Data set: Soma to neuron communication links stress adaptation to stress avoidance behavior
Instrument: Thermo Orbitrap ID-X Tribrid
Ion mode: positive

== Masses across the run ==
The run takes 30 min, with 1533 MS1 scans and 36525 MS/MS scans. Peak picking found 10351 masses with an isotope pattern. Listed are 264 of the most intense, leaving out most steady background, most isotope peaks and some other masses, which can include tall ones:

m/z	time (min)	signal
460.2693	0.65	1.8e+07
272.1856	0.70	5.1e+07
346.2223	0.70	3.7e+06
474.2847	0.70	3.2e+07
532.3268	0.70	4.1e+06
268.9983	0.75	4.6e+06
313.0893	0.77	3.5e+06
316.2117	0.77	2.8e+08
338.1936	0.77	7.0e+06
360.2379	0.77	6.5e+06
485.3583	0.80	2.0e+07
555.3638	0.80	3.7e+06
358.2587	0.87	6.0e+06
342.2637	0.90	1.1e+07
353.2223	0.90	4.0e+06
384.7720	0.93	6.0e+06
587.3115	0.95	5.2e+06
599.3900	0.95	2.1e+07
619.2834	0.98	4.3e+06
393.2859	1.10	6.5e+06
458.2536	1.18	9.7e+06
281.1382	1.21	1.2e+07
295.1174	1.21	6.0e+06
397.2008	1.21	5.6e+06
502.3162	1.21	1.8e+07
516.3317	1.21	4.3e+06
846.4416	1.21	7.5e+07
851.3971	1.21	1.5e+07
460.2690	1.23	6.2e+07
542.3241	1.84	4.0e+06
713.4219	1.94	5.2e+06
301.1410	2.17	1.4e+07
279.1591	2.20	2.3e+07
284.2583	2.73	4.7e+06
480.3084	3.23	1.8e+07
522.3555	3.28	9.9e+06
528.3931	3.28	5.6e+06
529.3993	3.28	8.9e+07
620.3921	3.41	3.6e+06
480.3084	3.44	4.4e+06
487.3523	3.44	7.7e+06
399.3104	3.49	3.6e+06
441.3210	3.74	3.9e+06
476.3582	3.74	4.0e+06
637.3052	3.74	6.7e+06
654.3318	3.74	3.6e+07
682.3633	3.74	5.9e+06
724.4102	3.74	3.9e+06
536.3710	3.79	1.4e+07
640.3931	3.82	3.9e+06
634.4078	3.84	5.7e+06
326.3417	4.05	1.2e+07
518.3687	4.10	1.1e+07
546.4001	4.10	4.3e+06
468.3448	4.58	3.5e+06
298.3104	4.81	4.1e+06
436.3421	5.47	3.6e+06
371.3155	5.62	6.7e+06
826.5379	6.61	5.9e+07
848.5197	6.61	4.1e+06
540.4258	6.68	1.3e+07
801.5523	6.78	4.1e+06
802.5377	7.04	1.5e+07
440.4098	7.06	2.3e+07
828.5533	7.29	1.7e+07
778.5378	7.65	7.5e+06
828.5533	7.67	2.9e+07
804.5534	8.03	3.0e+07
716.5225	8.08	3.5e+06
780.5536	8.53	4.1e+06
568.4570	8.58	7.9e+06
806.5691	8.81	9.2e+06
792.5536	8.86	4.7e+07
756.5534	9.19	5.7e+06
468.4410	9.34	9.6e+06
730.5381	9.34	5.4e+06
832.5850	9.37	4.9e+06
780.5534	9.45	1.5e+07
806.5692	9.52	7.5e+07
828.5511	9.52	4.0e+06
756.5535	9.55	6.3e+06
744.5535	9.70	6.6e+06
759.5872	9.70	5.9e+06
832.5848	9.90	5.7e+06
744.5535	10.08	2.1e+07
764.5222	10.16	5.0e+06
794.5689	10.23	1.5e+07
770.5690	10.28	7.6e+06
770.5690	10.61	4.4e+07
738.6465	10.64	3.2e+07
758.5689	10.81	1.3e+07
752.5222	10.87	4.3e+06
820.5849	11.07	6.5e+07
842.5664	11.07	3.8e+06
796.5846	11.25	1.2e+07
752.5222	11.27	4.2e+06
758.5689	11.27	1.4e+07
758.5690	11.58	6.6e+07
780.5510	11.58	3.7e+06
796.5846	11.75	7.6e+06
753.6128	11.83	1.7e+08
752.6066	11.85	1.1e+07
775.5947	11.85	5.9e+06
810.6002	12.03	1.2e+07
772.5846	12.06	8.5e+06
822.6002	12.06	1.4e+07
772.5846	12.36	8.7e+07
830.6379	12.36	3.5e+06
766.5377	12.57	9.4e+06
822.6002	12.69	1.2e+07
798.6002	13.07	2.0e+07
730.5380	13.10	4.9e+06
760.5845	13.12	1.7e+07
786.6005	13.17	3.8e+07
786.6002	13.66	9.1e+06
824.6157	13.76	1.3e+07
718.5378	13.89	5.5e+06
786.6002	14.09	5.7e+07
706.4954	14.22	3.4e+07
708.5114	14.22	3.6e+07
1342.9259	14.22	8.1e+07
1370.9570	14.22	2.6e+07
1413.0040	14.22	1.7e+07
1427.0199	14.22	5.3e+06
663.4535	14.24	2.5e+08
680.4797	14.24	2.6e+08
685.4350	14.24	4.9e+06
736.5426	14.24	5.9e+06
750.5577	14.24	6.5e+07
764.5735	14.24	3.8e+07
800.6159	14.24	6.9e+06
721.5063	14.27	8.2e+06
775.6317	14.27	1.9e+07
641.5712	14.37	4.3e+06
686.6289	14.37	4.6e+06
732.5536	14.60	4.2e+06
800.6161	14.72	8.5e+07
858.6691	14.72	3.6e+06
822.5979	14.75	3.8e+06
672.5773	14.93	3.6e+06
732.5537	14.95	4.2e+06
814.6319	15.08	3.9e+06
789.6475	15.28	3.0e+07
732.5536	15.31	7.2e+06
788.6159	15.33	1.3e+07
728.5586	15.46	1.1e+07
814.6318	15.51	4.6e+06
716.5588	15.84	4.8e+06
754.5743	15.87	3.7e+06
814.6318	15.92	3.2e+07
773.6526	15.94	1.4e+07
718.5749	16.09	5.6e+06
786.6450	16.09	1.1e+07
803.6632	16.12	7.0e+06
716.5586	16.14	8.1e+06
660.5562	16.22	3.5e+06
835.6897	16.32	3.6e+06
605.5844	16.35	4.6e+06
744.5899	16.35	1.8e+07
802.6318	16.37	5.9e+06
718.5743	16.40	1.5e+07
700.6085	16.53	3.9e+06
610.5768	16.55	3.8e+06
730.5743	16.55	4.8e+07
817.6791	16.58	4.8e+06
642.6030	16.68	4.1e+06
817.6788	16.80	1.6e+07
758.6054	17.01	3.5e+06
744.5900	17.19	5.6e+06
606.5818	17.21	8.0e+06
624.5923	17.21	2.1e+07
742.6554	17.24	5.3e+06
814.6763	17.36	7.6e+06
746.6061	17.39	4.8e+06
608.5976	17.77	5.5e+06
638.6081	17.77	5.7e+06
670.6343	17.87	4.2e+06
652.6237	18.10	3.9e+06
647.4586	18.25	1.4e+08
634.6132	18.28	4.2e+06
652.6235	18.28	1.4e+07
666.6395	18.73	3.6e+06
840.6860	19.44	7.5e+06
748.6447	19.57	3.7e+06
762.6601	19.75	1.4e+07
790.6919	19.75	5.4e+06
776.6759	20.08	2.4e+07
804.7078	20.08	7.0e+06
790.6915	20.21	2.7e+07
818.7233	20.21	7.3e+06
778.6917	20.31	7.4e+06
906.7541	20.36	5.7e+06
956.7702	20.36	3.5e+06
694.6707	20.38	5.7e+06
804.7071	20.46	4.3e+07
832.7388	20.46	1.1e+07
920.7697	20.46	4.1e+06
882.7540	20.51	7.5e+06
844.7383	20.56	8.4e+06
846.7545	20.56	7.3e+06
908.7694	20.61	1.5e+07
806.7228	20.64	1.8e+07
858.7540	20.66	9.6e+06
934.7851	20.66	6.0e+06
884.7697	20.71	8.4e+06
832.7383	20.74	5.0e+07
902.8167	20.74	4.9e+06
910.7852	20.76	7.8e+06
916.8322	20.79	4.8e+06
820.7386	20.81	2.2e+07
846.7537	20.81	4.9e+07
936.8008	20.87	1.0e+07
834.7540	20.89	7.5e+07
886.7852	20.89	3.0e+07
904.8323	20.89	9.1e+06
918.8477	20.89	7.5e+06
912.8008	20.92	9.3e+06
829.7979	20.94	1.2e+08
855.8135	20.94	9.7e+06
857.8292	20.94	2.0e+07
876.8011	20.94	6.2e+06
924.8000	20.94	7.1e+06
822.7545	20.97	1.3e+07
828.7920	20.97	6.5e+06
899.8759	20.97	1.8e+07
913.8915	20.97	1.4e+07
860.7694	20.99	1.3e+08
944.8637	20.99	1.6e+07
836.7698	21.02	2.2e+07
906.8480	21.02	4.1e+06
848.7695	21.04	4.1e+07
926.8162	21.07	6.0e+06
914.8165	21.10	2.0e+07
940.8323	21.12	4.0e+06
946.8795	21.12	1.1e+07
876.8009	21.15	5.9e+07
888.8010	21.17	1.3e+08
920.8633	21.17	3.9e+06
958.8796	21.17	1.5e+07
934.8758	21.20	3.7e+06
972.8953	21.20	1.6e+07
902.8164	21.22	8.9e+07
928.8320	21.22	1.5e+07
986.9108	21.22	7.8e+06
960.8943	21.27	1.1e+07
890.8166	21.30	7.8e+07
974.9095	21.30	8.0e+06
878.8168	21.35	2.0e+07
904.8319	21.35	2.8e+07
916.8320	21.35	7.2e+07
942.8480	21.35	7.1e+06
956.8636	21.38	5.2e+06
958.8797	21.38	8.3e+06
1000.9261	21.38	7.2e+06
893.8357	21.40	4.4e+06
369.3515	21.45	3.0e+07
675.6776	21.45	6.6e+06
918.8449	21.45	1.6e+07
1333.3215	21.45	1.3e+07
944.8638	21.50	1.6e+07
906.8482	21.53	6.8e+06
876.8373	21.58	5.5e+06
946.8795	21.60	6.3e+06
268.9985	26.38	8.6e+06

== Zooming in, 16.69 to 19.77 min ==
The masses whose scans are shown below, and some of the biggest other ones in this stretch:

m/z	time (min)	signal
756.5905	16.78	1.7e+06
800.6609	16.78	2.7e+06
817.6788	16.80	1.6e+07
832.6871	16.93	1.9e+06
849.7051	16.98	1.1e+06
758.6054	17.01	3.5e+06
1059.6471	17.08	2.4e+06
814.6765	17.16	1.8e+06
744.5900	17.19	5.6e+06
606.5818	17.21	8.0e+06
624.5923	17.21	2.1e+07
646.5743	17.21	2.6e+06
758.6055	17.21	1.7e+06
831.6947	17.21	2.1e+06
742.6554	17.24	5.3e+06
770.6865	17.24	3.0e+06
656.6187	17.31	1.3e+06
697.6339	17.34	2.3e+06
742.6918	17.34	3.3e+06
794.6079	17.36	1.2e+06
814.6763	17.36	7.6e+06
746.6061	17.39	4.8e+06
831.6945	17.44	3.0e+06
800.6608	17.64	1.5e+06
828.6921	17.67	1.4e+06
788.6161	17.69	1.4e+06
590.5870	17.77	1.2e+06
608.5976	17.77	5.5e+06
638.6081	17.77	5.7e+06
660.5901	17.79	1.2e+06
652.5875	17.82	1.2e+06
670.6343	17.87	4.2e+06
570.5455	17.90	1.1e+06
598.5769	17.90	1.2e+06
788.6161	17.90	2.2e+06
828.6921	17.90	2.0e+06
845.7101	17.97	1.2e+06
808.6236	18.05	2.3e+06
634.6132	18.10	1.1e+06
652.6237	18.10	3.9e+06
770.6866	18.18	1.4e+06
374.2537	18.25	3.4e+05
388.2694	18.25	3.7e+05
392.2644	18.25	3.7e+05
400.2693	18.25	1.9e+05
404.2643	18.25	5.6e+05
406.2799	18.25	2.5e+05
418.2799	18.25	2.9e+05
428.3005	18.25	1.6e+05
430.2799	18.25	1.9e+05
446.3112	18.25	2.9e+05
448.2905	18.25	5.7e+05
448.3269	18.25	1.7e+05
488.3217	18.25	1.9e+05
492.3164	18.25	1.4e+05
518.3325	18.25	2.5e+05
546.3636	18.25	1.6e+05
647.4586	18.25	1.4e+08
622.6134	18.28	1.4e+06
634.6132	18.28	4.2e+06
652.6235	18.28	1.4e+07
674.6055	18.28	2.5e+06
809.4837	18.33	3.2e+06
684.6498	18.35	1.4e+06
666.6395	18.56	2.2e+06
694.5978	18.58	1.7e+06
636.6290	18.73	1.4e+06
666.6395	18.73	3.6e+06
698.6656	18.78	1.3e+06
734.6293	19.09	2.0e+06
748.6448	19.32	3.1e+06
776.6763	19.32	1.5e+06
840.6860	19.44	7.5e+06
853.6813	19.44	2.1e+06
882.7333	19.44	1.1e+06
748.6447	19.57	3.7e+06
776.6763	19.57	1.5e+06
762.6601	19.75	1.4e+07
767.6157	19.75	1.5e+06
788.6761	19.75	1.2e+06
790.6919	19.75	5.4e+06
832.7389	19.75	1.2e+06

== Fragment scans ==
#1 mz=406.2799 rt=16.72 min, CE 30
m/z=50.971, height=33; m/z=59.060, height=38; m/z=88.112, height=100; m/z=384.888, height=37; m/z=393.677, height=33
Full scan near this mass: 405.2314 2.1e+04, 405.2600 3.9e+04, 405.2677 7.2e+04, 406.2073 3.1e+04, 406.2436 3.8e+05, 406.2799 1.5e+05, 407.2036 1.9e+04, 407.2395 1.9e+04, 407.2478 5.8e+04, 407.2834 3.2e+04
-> Tentative composition C20H40NO7+. A better scan would help confirm this. Some main peaks are unassigned, so the spectrum may be mixed. The spectrum may be mixed.

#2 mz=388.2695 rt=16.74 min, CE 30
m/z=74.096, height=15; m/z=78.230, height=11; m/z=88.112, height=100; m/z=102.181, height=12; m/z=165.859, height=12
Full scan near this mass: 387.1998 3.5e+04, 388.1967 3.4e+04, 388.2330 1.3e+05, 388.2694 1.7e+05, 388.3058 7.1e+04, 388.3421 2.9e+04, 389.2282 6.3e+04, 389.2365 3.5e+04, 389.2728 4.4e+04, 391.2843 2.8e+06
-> Tentative composition C20H38NO6+. This ion alone may not settle the call. The spectrum may be mixed.
Assigned peaks:
  m/z 74.096 C4H12N+
  m/z 88.112 C5H14N+

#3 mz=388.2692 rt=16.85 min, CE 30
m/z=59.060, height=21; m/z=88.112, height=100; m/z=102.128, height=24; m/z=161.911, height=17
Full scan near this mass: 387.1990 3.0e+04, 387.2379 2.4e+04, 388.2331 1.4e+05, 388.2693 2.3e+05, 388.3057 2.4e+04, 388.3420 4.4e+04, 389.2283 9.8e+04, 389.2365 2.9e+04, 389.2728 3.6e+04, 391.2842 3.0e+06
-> Tentative composition C20H38NO6+. This ion alone may not settle the call.
Assigned peaks:
  m/z 88.112 C5H14N+
  m/z 102.128 C6H16N+

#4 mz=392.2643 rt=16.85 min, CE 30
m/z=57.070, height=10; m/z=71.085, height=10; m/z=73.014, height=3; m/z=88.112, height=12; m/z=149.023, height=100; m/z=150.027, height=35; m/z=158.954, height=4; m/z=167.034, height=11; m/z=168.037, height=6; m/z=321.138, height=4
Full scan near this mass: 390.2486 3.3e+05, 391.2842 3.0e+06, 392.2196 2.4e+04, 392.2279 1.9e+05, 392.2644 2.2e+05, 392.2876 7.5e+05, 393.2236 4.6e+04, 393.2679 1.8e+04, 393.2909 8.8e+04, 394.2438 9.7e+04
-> Tentative composition C19H38NO7+. This ion alone may not settle the call. The spectrum may be mixed.
Assigned peaks:
  m/z 57.070 C4H9+
  m/z 71.085 C5H11+
  m/z 88.112 C5H14N+
  m/z 149.023 C8H5O3+
  m/z 167.034 C8H7O4+

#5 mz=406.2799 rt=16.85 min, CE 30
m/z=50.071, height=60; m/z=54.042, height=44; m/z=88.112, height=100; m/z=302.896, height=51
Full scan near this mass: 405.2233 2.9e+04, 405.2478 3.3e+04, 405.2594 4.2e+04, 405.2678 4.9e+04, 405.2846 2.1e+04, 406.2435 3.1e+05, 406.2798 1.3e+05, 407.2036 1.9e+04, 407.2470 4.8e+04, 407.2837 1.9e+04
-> Tentative composition C20H40NO7+. A better scan would help confirm this. Some main peaks are unassigned, so the spectrum may be mixed. The spectrum may be mixed.

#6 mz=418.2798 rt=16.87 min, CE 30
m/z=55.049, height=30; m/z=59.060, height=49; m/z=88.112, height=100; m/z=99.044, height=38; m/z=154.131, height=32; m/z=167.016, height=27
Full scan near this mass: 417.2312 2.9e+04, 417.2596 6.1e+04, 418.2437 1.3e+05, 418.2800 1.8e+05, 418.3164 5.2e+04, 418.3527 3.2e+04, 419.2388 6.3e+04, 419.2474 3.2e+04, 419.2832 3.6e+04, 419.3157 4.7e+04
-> Tentative composition C21H40NO7+. This ion alone may not settle the call. The spectrum may be mixed.
Assigned peaks:
  m/z 88.112 C5H14N+
  m/z 99.044 C5H7O2+

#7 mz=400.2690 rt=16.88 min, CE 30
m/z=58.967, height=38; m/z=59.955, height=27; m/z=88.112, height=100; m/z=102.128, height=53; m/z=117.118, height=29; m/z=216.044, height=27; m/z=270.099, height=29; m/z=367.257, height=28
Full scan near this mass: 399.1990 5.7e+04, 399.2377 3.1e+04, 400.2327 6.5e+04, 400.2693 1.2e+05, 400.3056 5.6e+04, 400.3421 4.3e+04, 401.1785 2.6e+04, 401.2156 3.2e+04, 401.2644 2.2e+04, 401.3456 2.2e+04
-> Tentative composition C21H38NO6+. A better scan would help confirm this. The spectrum may be mixed.

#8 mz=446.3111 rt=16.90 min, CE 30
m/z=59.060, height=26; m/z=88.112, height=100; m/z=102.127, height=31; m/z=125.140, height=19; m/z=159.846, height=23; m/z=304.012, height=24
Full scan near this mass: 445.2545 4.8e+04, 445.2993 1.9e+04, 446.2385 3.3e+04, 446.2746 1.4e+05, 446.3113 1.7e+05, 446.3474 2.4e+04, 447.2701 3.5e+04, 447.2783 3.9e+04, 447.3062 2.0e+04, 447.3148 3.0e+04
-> By mass alone: 102.127 C6H16N+, 88.112 C5H14N+, 59.060 C2H7N2+. The spectrum may be mixed.

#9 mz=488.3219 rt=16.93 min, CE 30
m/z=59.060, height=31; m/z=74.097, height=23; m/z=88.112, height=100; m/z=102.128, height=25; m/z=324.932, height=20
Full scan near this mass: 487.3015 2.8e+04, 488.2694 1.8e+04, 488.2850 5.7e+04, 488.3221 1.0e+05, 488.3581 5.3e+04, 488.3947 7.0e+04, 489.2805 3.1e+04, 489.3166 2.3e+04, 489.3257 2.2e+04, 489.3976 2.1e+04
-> By mass alone: 102.128 C6H16N+, 88.112 C5H14N+, 74.097 C4H12N+, 59.060 C2H7N2+. The spectrum may be mixed.

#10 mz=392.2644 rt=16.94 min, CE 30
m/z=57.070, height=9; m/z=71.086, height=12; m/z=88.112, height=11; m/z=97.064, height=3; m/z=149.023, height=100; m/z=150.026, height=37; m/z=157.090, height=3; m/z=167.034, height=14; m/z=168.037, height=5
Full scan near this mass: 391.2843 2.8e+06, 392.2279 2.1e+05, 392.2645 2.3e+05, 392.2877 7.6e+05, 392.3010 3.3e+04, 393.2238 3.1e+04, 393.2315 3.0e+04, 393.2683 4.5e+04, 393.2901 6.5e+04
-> Tentative composition C19H38NO7+. This ion alone may not settle the call. The spectrum may be mixed.
Assigned peaks:
  m/z 57.070 C4H9+
  m/z 71.086 C5H11+
  m/z 88.112 C5H14N+
  m/z 149.023 C8H5O3+
  m/z 167.034 C8H7O4+

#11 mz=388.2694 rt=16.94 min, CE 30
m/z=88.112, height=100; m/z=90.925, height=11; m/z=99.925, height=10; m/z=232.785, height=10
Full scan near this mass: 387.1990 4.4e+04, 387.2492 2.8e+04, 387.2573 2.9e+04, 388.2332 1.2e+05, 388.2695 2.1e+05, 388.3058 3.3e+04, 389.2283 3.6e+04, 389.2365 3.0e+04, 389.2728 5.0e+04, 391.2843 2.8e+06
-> Tentative composition C20H38NO6+. This ion alone may not settle the call. The spectrum may be mixed.
Assigned peaks:
  m/z 88.112 C5H14N+

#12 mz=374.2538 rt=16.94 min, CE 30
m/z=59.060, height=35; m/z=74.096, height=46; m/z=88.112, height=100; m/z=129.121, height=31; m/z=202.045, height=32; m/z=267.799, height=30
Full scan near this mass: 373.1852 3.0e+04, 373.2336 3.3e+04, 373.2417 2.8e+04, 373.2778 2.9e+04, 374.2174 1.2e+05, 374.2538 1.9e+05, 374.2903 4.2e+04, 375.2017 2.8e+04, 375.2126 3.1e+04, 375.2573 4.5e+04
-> Tentative composition C19H36NO6+. A better scan would help confirm this. The spectrum may be mixed.
Assigned peaks:
  m/z 74.096 C4H12N+
  m/z 88.112 C5H14N+

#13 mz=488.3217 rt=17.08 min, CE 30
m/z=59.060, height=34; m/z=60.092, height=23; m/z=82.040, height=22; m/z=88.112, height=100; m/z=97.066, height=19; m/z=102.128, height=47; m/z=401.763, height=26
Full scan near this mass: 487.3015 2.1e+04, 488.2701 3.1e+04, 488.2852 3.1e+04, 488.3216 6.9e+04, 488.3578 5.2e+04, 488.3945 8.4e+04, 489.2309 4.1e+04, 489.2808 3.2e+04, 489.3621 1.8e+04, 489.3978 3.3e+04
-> By mass alone: 102.128 C6H16N+, 88.112 C5H14N+, 82.040 C3H4N3+, 59.060 C2H7N2+. The spectrum may be mixed.

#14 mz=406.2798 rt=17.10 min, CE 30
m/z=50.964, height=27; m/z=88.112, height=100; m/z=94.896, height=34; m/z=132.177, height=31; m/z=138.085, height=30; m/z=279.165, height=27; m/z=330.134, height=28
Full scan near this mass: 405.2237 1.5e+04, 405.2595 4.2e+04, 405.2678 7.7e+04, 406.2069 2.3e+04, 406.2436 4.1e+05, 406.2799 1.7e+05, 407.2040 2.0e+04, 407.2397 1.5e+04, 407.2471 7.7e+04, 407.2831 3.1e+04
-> Tentative composition C20H40NO7+. A better scan would help confirm this. Some main peaks are unassigned, so the spectrum may be mixed. The spectrum may be mixed.

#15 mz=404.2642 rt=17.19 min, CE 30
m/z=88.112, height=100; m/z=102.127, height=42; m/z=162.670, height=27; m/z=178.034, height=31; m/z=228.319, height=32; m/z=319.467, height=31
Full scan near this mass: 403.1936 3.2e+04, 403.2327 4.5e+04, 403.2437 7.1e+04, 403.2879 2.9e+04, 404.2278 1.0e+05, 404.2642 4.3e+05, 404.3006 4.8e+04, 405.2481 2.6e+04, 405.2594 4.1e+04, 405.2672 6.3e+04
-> Tentative composition C20H38NO7+. A better scan would help confirm this.
Assigned peaks:
  m/z 88.112 C5H14N+
  m/z 102.127 C6H16N+
  m/z 178.034 C5H8NO6+

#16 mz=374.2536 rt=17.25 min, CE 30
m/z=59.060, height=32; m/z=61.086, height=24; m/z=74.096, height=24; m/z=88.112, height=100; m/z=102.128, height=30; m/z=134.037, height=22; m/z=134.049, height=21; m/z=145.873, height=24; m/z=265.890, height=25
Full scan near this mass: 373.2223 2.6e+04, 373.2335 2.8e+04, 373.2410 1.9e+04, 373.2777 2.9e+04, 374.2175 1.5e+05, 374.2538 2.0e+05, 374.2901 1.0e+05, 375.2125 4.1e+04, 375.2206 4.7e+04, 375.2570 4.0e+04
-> Tentative composition C19H36NO6+. A better scan would help confirm this. The spectrum may be mixed.
Assigned peaks:
  m/z 74.096 C4H12N+
  m/z 88.112 C5H14N+
  m/z 102.128 C6H16N+
  m/z 134.037 C8H6O2+•

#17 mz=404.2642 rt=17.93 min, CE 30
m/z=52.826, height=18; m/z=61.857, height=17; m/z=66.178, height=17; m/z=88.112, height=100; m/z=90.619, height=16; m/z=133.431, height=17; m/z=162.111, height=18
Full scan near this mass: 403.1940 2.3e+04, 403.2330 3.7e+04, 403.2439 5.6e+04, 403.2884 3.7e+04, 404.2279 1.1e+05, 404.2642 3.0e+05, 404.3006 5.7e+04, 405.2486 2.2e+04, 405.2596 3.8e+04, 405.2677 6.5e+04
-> Tentative composition C20H38NO7+. This ion alone may not settle the call.

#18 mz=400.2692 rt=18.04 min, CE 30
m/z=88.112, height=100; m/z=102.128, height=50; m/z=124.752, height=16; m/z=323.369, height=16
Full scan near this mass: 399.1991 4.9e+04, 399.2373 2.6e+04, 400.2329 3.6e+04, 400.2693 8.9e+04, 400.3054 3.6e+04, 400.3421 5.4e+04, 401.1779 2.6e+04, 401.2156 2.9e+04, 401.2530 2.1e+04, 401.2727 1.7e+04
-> Tentative composition C21H38NO6+. This ion alone may not settle the call. The spectrum may be mixed.
Assigned peaks:
  m/z 88.112 C5H14N+
  m/z 102.128 C6H16N+

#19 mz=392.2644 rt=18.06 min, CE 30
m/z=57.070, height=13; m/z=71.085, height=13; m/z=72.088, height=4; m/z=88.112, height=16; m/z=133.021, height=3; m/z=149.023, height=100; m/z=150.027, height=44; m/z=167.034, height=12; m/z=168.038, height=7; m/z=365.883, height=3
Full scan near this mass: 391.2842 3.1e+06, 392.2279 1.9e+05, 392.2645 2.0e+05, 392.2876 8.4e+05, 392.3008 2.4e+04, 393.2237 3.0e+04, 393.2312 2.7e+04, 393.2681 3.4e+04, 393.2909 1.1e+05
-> By mass alone: 88.112 C5H14N+, 71.085 C5H11+, 57.070 C4H9+. The spectrum may be mixed.

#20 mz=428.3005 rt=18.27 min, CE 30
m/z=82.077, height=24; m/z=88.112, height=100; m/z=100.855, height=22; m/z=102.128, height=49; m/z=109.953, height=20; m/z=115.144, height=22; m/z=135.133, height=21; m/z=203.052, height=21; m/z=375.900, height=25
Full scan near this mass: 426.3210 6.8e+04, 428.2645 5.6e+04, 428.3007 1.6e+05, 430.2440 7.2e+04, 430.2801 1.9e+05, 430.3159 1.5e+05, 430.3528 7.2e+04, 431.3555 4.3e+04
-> Tentative composition C23H42NO6+.
Candidates for C23H38O6 [M+NH4]+, with the chance of each:
  0.27 ornoprostil, CCCCC(C)CC(O)C=CC1C(O)CC(=O)C1CC(=O)CCCCC(=O)OC
  0.73 something else
Assigned peaks:
  m/z 88.112 C5H14N+
  m/z 102.128 C6H16N+

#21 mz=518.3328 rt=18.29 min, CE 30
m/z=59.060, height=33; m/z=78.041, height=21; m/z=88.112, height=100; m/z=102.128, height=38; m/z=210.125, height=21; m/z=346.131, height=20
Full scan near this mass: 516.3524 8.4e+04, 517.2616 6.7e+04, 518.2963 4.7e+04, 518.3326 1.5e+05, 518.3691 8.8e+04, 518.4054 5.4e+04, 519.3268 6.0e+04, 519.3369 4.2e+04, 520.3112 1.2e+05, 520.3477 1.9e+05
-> By mass alone: 102.128 C6H16N+, 88.112 C5H14N+, 59.060 C2H7N2+. The spectrum may be mixed.

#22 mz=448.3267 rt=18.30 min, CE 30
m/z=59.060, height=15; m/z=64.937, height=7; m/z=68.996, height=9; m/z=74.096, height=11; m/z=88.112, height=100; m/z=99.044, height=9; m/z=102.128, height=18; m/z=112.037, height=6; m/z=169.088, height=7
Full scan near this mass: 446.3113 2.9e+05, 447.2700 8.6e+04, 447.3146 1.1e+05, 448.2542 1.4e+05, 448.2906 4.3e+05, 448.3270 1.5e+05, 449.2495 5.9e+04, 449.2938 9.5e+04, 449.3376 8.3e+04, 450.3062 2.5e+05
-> By mass alone: 102.128 C6H16N+, 88.112 C5H14N+, 74.096 C4H12N+, 59.060 C2H7N2+. The spectrum may be mixed.

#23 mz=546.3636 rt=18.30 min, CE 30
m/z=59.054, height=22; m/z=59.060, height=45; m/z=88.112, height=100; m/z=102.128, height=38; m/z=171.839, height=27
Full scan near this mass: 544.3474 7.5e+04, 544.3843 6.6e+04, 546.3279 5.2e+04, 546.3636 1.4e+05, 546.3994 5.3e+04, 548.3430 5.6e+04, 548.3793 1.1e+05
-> By mass alone: 102.128 C6H16N+, 88.112 C5H14N+, 59.060 C2H7N2+.

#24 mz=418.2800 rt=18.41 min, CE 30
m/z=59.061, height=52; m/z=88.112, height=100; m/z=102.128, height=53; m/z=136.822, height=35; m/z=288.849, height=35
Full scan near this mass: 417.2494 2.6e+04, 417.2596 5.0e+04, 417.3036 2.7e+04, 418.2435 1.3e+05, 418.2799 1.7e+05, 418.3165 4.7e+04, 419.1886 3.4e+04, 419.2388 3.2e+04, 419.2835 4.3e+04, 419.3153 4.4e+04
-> Tentative composition C21H40NO7+. A better scan would help confirm this. The spectrum may be mixed.
Assigned peaks:
  m/z 88.112 C5H14N+
  m/z 102.128 C6H16N+

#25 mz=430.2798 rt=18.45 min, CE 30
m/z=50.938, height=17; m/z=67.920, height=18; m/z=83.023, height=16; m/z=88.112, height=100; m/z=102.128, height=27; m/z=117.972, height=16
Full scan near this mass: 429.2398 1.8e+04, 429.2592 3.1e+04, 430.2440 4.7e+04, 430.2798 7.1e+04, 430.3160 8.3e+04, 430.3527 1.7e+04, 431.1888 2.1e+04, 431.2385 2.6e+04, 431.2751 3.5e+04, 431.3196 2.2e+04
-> By mass alone: 102.128 C6H16N+, 88.112 C5H14N+. The spectrum may be mixed.

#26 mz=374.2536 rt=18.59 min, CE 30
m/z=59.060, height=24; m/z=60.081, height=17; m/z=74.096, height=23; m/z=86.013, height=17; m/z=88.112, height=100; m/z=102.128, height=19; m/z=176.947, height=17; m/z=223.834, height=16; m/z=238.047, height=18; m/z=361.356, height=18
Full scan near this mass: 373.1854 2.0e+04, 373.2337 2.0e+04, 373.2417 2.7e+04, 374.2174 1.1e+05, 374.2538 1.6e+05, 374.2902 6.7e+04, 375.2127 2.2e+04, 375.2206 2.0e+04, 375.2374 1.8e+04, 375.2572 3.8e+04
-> Tentative composition C19H36NO6+. A better scan would help confirm this. The spectrum may be mixed.
Assigned peaks:
  m/z 60.081 C3H10N+
  m/z 74.096 C4H12N+
  m/z 88.112 C5H14N+
  m/z 102.128 C6H16N+

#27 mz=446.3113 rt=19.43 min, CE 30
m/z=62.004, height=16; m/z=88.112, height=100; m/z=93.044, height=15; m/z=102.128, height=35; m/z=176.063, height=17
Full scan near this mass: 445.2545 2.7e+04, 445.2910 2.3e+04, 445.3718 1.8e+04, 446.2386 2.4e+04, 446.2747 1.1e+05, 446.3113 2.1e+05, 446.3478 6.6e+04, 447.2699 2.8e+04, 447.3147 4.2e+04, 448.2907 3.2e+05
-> Tentative composition C23H44NO7+. A better scan would help confirm this.
Assigned peaks:
  m/z 88.112 C5H14N+
  m/z 102.128 C6H16N+

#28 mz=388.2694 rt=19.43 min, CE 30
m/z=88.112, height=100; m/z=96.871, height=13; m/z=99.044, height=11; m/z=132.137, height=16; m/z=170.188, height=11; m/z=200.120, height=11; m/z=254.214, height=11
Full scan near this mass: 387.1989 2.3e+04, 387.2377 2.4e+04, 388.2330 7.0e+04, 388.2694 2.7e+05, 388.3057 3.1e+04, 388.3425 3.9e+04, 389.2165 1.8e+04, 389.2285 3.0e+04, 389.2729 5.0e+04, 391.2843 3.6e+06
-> Tentative composition C20H38NO6+. A better scan would help confirm this.
Candidates for C20H34O6 [M+NH4]+, with the chance of each:
  0.10 TXB2, CCCCCC(O)C=CC1OC(O)CC(O)C1CC=CCCCC(=O)O
  0.90 something else
Assigned peaks:
  m/z 88.112 C5H14N+
  m/z 99.044 C5H7O2+
  m/z 132.137 C7H18NO+

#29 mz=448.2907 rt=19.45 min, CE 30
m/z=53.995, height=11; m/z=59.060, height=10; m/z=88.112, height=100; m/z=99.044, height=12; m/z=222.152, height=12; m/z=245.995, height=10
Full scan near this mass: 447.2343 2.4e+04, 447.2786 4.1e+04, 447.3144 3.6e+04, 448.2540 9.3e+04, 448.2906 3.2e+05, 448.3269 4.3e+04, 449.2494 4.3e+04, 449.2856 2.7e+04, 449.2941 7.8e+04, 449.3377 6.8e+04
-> By mass alone: 99.044 C5H7O2+, 88.112 C5H14N+, 59.060 C2H7N2+.

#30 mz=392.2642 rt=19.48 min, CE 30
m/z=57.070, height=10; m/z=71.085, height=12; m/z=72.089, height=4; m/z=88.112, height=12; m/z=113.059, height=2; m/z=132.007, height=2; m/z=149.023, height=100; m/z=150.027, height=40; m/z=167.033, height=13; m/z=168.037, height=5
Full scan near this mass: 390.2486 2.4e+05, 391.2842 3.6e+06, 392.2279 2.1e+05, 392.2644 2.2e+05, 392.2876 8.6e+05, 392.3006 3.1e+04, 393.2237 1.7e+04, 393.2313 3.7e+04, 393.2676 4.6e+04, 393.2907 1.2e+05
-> Tentative composition C19H38NO7+. This ion alone may not settle the call. The spectrum may be mixed.
Assigned peaks:
  m/z 57.070 C4H9+
  m/z 71.085 C5H11+
  m/z 88.112 C5H14N+
  m/z 149.023 C8H5O3+
  m/z 167.033 C8H7O4+

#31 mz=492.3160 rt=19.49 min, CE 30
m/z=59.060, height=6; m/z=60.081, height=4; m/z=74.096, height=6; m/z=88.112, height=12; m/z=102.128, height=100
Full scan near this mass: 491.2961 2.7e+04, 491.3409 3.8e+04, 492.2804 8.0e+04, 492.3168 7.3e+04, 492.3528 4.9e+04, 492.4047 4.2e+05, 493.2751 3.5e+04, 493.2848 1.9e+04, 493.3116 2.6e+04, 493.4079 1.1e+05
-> By mass alone: 102.128 C6H16N+, 88.112 C5H14N+, 74.096 C4H12N+, 59.060 C2H7N2+. The spectrum may be mixed.

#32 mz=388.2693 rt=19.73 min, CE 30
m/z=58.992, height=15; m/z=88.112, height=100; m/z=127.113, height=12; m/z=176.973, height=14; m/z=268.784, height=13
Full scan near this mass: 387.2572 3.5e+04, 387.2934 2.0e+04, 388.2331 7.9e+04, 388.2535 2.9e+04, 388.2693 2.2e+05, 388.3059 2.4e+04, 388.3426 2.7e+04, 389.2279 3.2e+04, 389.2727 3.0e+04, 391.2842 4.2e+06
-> Tentative composition C20H38NO6+. A better scan would help confirm this.
Assigned peaks:
  m/z 88.112 C5H14N+

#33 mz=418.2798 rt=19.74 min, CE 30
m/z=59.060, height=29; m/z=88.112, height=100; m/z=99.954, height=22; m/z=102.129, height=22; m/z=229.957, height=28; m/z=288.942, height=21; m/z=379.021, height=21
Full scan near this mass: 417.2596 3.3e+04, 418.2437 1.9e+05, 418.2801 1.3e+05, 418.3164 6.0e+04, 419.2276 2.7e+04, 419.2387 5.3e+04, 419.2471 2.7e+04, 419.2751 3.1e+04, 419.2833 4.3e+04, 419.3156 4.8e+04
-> Tentative composition C21H40NO7+. A better scan would help confirm this. The spectrum may be mixed.

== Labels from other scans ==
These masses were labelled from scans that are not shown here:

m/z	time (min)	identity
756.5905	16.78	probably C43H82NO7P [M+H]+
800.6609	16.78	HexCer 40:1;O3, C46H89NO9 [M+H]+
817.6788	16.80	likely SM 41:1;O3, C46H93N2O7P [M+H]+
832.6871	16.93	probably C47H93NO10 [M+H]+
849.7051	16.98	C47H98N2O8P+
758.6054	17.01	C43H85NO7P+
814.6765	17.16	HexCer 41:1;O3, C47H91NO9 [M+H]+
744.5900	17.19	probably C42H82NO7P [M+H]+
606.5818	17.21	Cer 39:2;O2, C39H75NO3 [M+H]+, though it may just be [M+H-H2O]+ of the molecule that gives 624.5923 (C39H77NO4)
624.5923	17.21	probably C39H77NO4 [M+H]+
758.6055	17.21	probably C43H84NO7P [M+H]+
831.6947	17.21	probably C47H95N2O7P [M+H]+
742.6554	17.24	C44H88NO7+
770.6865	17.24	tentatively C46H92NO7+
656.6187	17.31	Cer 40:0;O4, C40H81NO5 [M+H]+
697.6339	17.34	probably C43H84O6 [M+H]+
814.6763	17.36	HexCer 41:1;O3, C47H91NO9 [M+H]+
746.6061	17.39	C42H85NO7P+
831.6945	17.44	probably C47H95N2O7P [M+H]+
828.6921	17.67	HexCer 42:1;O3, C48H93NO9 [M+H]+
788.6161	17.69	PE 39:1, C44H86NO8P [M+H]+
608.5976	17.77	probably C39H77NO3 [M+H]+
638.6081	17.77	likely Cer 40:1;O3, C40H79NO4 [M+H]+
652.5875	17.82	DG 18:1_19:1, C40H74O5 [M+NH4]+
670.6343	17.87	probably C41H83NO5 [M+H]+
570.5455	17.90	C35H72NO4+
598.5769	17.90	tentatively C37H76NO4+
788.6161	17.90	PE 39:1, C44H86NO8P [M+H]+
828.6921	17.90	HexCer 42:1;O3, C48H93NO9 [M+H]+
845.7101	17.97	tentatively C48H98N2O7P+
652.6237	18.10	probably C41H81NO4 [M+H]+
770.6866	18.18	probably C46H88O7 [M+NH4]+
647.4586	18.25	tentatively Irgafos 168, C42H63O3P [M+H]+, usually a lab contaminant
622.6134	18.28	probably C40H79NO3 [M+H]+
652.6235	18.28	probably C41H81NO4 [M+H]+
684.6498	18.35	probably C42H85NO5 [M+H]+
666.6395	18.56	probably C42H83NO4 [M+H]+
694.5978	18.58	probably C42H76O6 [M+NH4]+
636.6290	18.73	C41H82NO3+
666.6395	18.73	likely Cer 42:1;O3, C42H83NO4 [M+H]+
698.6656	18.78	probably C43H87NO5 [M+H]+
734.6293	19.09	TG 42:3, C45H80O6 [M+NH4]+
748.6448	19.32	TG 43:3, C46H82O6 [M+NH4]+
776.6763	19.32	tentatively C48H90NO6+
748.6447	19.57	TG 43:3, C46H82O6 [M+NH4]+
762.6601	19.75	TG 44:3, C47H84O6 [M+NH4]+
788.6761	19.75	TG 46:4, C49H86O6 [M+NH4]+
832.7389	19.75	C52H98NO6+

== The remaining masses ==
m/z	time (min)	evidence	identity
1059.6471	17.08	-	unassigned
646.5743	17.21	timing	probably [M+Na]+ of the molecule that gives 624.5923 (C39H77NO4)
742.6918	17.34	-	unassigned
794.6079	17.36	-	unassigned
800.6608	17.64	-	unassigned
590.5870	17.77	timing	probably [M+H-H2O]+ of the molecule that gives 608.5976 (C39H77NO3)
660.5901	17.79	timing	probably [M+Na]+ of the molecule that gives 638.6081 (likely Cer 40:1;O3)
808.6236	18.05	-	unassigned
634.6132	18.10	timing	probably [M+H-H2O]+ of the molecule that gives 652.6237 (C41H81NO4)
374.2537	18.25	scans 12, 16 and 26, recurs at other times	tentatively C19H36NO6+ (the spectrum may be mixed) (perhaps background, or a peak's tail)
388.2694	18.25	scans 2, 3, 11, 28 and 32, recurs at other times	tentatively C20H38NO6+ (the spectrum may be mixed) (perhaps background, or a peak's tail)
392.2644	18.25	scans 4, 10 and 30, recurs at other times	tentatively C19H38NO7+ (the spectrum may be mixed) (perhaps background, or a peak's tail)
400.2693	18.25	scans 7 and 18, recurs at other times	tentatively C21H38NO6+ (the spectrum may be mixed) (perhaps background, or a peak's tail)
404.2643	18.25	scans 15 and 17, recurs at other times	tentatively C20H38NO7+ (perhaps background, or a peak's tail)
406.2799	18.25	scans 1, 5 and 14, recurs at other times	tentatively C20H40NO7+ (the spectrum may be mixed) (perhaps background, or a peak's tail)
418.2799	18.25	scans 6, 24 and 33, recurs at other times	tentatively C21H40NO7+ (the spectrum may be mixed) (perhaps background, or a peak's tail)
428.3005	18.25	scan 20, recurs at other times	tentatively C23H42NO6+ (perhaps background, or a peak's tail)
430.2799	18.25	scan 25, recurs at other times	unassigned (perhaps background, or a peak's tail)
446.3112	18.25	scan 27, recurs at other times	tentatively C23H44NO7+ (perhaps background, or a peak's tail)
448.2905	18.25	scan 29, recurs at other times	unassigned (perhaps background, or a peak's tail)
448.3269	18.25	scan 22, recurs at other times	unassigned (perhaps background, or a peak's tail)
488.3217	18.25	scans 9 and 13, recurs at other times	unassigned (perhaps background, or a peak's tail)
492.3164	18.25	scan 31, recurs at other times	unassigned (perhaps background, or a peak's tail)
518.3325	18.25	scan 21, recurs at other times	unassigned (perhaps background, or a peak's tail)
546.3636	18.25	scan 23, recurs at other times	unassigned (perhaps background, or a peak's tail)
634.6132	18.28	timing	probably [M+H-H2O]+ of the molecule that gives 652.6235 (C41H81NO4)
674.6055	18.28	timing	probably [M+Na]+ of the molecule that gives 652.6235 (C41H81NO4)
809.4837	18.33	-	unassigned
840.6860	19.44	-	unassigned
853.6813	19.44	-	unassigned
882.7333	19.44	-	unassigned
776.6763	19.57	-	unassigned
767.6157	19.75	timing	probably [M+Na]+ of the molecule that gives 762.6601 (TG 44:3)
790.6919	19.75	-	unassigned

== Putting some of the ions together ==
- At 17.21 min, 2 masses probably come from one molecule, C39H77NO4: 624.5923 [M+H]+ and 646.5743 [M+Na]+.
- At 17.77 min, 2 masses probably come from one molecule, likely Cer 40:1;O3 (C40H79NO4): 638.6081 [M+H]+ and 660.5901 [M+Na]+.
- At 17.77 min, 2 masses probably come from one molecule, C39H77NO3: 608.5976 [M+H]+ and 590.5870 [M+H-H2O]+.
- At 18.10 min, 2 masses probably come from one molecule, C41H81NO4: 652.6237 [M+H]+ and 634.6132 [M+H-H2O]+.
- At 18.28 min, 3 masses probably come from one molecule, C41H81NO4: 652.6235 [M+H]+, 674.6055 [M+Na]+ and 634.6132 [M+H-H2O]+.
- At 19.75 min, 2 masses probably come from one molecule, TG 44:3 (C47H84O6): 762.6601 [M+NH4]+ and 767.6157 [M+Na]+.